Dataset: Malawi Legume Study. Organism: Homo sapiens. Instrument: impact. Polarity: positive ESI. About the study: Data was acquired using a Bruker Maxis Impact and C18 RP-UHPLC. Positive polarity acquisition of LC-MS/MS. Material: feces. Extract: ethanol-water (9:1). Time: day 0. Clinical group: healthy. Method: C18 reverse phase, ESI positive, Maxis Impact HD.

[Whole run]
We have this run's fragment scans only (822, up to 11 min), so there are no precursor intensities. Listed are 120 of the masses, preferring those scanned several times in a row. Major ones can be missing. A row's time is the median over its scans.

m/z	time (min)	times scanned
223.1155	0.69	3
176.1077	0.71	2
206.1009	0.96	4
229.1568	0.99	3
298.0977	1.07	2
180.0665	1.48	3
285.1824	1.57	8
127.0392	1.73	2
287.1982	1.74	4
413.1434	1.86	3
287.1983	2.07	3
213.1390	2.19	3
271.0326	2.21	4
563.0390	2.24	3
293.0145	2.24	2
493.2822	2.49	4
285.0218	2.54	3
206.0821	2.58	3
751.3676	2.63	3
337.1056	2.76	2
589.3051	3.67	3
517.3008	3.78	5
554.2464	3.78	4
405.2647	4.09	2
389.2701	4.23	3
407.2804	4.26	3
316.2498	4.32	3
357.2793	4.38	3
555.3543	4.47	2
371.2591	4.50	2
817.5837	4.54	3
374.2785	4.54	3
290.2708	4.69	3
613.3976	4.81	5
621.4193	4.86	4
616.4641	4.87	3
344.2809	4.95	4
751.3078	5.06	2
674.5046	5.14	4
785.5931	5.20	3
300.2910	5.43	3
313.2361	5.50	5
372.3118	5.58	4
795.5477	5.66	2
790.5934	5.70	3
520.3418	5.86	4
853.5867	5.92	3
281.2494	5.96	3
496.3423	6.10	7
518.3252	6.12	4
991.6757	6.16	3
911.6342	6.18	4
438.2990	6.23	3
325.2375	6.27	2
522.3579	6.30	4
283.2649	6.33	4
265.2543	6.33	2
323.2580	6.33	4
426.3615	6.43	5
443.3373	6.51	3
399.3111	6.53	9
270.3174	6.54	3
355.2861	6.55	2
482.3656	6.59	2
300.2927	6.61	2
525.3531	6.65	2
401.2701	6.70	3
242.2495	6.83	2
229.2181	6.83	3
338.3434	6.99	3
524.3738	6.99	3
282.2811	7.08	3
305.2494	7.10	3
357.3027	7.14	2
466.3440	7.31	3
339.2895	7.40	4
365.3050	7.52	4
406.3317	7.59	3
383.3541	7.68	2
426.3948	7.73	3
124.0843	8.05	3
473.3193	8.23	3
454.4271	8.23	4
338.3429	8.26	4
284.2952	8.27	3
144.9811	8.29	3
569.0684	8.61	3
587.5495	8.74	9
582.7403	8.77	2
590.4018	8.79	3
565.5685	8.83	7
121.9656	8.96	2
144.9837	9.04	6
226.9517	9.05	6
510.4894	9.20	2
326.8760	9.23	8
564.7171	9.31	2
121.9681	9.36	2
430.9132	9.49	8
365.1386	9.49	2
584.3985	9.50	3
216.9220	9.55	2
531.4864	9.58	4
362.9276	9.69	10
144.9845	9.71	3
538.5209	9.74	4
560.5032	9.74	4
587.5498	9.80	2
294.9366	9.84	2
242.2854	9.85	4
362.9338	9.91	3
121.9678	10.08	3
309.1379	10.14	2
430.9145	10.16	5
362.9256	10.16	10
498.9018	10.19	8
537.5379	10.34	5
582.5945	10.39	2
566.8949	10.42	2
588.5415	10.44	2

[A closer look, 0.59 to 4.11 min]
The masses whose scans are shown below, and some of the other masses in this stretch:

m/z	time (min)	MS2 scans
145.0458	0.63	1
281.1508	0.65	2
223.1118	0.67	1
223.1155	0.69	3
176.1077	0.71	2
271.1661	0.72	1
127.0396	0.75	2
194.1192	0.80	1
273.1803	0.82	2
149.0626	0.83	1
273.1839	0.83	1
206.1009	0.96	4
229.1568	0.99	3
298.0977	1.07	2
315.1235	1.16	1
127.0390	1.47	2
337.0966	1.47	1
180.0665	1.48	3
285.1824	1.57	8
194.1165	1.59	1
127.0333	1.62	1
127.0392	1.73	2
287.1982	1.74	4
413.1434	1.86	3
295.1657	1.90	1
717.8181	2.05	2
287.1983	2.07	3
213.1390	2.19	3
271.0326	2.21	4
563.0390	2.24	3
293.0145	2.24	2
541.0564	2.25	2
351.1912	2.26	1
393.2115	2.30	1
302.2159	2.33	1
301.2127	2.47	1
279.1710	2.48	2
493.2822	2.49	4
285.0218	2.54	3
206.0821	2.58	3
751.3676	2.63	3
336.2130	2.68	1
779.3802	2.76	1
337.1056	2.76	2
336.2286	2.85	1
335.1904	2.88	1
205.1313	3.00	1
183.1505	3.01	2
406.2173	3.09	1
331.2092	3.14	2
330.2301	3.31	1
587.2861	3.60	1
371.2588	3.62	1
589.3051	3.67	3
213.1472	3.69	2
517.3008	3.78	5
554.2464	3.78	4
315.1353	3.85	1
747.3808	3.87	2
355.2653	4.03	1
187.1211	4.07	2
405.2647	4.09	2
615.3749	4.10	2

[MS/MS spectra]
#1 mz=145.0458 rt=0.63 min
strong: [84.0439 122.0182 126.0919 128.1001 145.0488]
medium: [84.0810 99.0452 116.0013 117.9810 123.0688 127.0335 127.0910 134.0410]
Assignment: No confident match or formula.

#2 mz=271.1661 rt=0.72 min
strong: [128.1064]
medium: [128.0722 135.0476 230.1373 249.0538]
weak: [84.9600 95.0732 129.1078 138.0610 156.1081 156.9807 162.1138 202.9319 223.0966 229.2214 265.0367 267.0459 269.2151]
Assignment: Likely formula C13H22N2O4 ([M+H]+, ion C13H23N2O4+). A better scan would help confirm this. Confidence 0.77.
Peaks:
- 230.1373: C11H20NO4+ loss of C2H3N
- 162.1138: C7H16NO3+
- 128.1064: C7H14NO+

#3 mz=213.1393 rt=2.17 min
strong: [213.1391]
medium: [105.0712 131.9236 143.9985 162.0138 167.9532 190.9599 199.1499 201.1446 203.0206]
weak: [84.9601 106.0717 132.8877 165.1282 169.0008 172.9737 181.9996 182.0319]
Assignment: Ion formula C14H17N2+; adduct and structure open. A better scan would help confirm this.

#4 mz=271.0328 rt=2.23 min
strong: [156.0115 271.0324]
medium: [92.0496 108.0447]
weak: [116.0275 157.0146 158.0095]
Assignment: Level 2: sulfamethizole | C9H10N4O2S2 | [M+H]+ | Cc1nnc(NS(=O)(=O)c2ccc(N)cc2)s1. (Benzene and substituted derivatives).
Peaks:
- 271.0324: C9H11N4O2S2+ (precursor)
- 158.0095: C6H8NS2+
- 156.0115: C6H6NO2S+
- 116.0275: C3H6N3S+
- 108.0447: C6H6NO+
- 92.0496: C6H6N+

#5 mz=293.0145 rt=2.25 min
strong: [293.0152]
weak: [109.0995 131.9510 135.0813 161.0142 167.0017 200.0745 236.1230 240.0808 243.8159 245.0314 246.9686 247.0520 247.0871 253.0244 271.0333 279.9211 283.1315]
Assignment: Elutes with scan 4, and the two masses fit one molecule, C9H10N4O2S2, as [M+H]+ there and [M+Na]+ here. The ion is then C9H10N4NaO2S2+.

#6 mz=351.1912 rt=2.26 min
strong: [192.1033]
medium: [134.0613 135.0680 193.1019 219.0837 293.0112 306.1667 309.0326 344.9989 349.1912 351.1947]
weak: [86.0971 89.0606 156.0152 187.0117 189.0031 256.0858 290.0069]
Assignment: Likely formula C18H26N2O5 ([M+H]+, ion C18H27N2O5+). Confidence 0.81.
Peaks:
- 351.1947: C18H27N2O5+ (precursor)
- 193.1019: C15H13+
- 192.1033: C11H14NO2+
- 134.0613: C8H8NO+
- 86.0971: C5H12N+

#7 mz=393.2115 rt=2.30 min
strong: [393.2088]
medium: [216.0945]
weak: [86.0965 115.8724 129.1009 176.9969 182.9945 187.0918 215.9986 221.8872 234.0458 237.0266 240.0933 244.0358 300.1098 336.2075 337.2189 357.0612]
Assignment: Fragments with one fitting formula: 86.0965 C5H12N+. Possible markers: 86.0965 (leucine or isoleucine immonium).

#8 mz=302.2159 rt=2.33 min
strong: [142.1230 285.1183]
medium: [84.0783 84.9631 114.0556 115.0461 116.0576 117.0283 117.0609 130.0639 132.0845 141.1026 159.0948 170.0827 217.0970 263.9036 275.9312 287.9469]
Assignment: Fragments with one fitting formula: 114.0556 C5H8NO2+.

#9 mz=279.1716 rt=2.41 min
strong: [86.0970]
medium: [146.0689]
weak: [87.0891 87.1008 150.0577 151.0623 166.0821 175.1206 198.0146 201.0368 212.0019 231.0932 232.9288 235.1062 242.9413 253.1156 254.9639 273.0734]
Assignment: Ion formula probably C15H23N2O3+. Confidence 0.62.
Peaks:
- 235.1062: C12H15N2O3+ loss of C3H8
- 86.0970: C5H12N+

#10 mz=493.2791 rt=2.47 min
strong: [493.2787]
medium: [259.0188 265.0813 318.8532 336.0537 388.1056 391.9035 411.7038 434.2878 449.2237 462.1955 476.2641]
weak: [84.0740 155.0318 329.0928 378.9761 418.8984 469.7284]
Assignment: Ion formula C28H37N4O4+; adduct and structure open. A better scan would help confirm this.

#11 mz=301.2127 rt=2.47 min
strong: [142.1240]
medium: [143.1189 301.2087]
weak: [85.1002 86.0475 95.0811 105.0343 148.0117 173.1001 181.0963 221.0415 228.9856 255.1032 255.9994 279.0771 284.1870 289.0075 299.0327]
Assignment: Likely formula C15H28N2O4 ([M+H]+, ion C15H29N2O4+). Confidence 0.76.
Peaks:
- 301.2087: C15H29N2O4+ (precursor)
- 284.1870: C15H26NO4+ loss of NH3
- 143.1189: C7H15N2O+
- 142.1240: C8H16NO+
- 105.0343: C7H5O+
- 85.1002: C6H13+

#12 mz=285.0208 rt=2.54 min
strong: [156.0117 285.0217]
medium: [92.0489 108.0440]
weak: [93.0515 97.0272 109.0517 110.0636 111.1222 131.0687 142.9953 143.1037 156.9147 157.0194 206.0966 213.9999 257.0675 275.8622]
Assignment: Likely Sulfachloropyridazine, Nc1ccc(S(=O)(=O)Nc2ccc(Cl)nn2)cc1 (C10H9ClN4O2S, [M+H]+). Confidence 0.86. Likely class: Benzene and substituted derivatives.
Chance of each structure for C10H9ClN4O2S [M+H]+:
- Sulfachloropyridazine, Nc1ccc(S(=O)(=O)Nc2ccc(Cl)nn2)cc1 (86%)
- Sulfaclozine, Nc1ccc(S(=O)(=O)Nc2cncc(Cl)n2)cc1 (4%)
- not listed (10%)
Peaks:
- 285.0217: C10H10ClN4O2S+ (precursor)
- 156.0117: C6H6NO2S+
- 108.0440: C6H6NO+
- 92.0489: C6H6N+

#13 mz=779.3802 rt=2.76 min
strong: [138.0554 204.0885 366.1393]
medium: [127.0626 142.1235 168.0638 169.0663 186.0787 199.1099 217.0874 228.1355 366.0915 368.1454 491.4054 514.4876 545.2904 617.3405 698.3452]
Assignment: Fragments with one fitting formula: 142.1235 C8H16NO+.

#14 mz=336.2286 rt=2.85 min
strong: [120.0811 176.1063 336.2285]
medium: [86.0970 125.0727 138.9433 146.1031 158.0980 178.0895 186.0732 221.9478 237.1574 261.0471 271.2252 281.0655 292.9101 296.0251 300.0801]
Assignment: Fragments with one fitting formula: 120.0811 C8H10N+, 86.0970 C5H12N+. Possible markers: 120.0811 (phenylalanine immonium), 86.0970 (leucine or isoleucine immonium).

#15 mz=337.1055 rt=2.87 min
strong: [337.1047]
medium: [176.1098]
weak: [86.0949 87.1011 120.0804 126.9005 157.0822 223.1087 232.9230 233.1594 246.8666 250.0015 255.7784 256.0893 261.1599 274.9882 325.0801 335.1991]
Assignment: Fragments with one fitting formula: 120.0804 C8H10N+.

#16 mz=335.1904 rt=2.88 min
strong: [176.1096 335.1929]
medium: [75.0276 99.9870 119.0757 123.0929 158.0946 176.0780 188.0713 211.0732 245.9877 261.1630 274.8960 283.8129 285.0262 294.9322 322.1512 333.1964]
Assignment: Ion formula probably C17H27N4OS+. Confidence 0.56.
Chance of each structure for C17H26N4OS [M+H]+:
- CC(=NNC(=S)NC(C)C)C(c1ccccc1)N1CCOCC1 (34%)
- not listed (66%)
Peaks:
- 335.1929: C17H27N4OS+ (precursor)
- 176.1096: C8H18NOS+
- 123.0929: C7H11N2+
- 75.0276: C3H7S+

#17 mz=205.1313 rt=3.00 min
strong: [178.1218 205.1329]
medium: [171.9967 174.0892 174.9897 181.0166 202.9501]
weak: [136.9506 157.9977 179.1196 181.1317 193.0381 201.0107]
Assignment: Ion formula C10H18N2NaO+; adduct and structure open. A better scan would help confirm this.

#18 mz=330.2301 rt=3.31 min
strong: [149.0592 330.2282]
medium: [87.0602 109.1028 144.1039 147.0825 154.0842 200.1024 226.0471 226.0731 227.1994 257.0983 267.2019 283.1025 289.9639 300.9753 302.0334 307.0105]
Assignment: Ion formula probably C17H32NO5+. A better scan would help confirm this.

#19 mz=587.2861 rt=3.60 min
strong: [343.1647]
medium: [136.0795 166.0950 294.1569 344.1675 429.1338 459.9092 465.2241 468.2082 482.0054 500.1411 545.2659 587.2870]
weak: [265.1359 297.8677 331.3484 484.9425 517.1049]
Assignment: Ion formula probably C33H39N4O6+. Confidence 0.77.
Chance of each structure for C33H38N4O6 [M+H]+:
- Phycourobilin, C=CC1=C(C)C(CC2=NC(=Cc3[nH]c(CC4NC(=O)C(C)=C4C=C)c(C)c3CCC(=O)O)C(CCC(=O)O)=C2C)NC1=O (15%)
- not listed (85%)
Peaks:
- 587.2870: C33H39N4O6+ (precursor)
- 545.2659: C32H37N2O6+ loss of CH2N2
- 468.2082: C32H26N3O+
- 465.2241: C28H33O6+
- 429.1338: C26H21O6+
- 343.1647: C19H23N2O4+

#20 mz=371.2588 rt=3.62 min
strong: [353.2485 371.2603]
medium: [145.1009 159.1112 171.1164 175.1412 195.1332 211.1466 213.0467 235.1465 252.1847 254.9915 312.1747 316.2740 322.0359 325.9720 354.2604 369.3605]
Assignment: Ion formula probably C24H35O3+. Confidence 0.89.
Peaks:
- 371.2603: C24H35O3+ (precursor)
- 353.2485: C24H33O2+ loss of H2O
- 211.1466: C16H19+
- 171.1164: C13H15+
- 145.1009: C11H13+

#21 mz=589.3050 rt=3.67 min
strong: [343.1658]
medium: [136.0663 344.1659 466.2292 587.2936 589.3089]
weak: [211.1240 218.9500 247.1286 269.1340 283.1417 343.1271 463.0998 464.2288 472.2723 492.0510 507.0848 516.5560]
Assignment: Ion formula probably C33H41N4O6+. Confidence 0.56.
Chance of each structure for C33H40N4O6 [M+H]+:
- C=CC1=C(C)C(CC2=NC(=Cc3[nH]c(CC4NC(=O)C(C)=C4CC)c(C)c3CCC(=O)O)C(CCC(=O)O)=C2C)NC1=O (40%)
- not listed (60%)
Peaks:
- 589.3089: C33H41N4O6+ (precursor)
- 344.1659: C23H22NO2+
- 343.1658: C19H23N2O4+
- 343.1271: C18H19N2O5+
- 269.1340: C21H17+
- 247.1286: C10H19N2O5+
- 211.1240: C14H15N2+

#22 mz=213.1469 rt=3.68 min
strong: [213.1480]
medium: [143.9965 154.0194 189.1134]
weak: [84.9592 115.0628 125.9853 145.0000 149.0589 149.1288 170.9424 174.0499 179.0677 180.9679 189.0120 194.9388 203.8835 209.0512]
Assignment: Ion formula probably C12H21O3+. The call may need more than this one scan.

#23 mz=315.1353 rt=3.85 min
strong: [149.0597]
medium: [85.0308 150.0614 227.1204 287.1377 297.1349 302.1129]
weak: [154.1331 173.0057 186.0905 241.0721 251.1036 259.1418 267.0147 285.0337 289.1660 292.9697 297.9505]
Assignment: Likely formula C17H18N2O4 ([M+H]+, ion C17H19N2O4+). Confidence 0.80.
Peaks:
- 287.1377: C16H19N2O3+ loss of CO
- 251.1036: C12H15N2O4+ loss of C5H4
- 186.0905: C12H12NO+
- 149.0597: C9H9O2+

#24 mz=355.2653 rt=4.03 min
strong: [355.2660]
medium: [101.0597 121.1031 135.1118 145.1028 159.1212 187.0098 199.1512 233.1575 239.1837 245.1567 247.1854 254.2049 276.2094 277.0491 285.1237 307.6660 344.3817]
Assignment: Ion formula C24H35O2+; adduct and structure open. A better scan would help confirm this.

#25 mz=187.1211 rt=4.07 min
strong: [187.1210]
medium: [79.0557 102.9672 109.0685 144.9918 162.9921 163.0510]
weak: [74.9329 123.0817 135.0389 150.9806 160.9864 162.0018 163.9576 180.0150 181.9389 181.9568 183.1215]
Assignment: Ion formula C10H16N2Na+; adduct and structure open. This ion alone may not settle the call.

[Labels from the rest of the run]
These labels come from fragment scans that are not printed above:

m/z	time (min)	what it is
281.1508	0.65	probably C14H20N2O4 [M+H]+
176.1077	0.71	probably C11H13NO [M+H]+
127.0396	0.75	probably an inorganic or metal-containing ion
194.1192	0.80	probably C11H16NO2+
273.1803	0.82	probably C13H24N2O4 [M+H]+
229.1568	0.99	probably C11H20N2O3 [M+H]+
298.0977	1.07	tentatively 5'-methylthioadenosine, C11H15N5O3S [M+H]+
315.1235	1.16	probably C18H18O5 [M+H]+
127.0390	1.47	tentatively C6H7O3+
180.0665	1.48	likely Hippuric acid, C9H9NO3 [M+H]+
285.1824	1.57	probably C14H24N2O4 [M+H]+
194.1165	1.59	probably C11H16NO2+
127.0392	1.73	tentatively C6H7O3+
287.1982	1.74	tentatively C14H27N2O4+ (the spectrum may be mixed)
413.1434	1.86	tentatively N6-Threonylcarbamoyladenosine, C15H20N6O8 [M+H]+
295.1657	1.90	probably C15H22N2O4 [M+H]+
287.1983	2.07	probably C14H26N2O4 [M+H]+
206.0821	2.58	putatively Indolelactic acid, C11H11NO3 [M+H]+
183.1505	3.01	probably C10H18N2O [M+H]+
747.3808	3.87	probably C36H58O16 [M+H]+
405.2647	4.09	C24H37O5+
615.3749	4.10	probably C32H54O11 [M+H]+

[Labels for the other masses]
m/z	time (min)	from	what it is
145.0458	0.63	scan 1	not assigned
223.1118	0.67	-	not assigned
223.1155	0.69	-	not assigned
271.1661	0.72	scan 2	probably C13H22N2O4 [M+H]+
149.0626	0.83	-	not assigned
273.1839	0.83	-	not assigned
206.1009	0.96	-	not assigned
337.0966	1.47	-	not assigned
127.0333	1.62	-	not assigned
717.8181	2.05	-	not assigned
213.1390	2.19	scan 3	probably C14H17N2+
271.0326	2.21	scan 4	putatively sulfamethizole, C9H10N4O2S2 [M+H]+, often an added standard
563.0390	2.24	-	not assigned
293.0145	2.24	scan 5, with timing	probably [M+Na]+ of the molecule that gives 271.0326 (putatively sulfamethizole), often an added standard
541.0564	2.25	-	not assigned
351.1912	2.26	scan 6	probably C18H26N2O5 [M+H]+
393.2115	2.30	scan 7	not assigned
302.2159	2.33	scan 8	not assigned
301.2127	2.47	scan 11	probably C15H28N2O4 [M+H]+
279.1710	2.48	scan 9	tentatively C15H23N2O3+
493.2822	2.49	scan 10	probably C28H37N4O4+
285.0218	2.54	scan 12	likely Sulfachloropyridazine, C10H9ClN4O2S [M+H]+, often an added standard
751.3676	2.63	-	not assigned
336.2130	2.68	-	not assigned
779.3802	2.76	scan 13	not assigned
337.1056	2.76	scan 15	not assigned
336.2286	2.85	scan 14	not assigned
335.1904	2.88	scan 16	tentatively C17H27N4OS+
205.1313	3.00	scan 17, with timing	probably [M+Na]+ of the molecule that gives 183.1505 (C10H18N2O)
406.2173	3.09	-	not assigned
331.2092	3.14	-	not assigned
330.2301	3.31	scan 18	tentatively C17H32NO5+
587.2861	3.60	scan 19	tentatively C33H39N4O6+
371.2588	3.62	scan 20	tentatively C24H35O3+
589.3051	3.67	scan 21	tentatively C33H41N4O6+
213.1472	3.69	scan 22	tentatively C12H21O3+
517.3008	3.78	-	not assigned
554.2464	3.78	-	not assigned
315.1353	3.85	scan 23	probably C17H18N2O4 [M+H]+
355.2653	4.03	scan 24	probably C24H35O2+
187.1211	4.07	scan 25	probably C10H16N2Na+

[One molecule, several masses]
- At 2.21 min, 2 masses probably come from one molecule, putatively sulfamethizole (C9H10N4O2S2), often an added standard: 271.0326 [M+H]+ and 293.0145 [M+Na]+.
- At 3.01 min, 2 masses probably come from one molecule, C10H18N2O: 183.1505 [M+H]+ and 205.1313 [M+Na]+.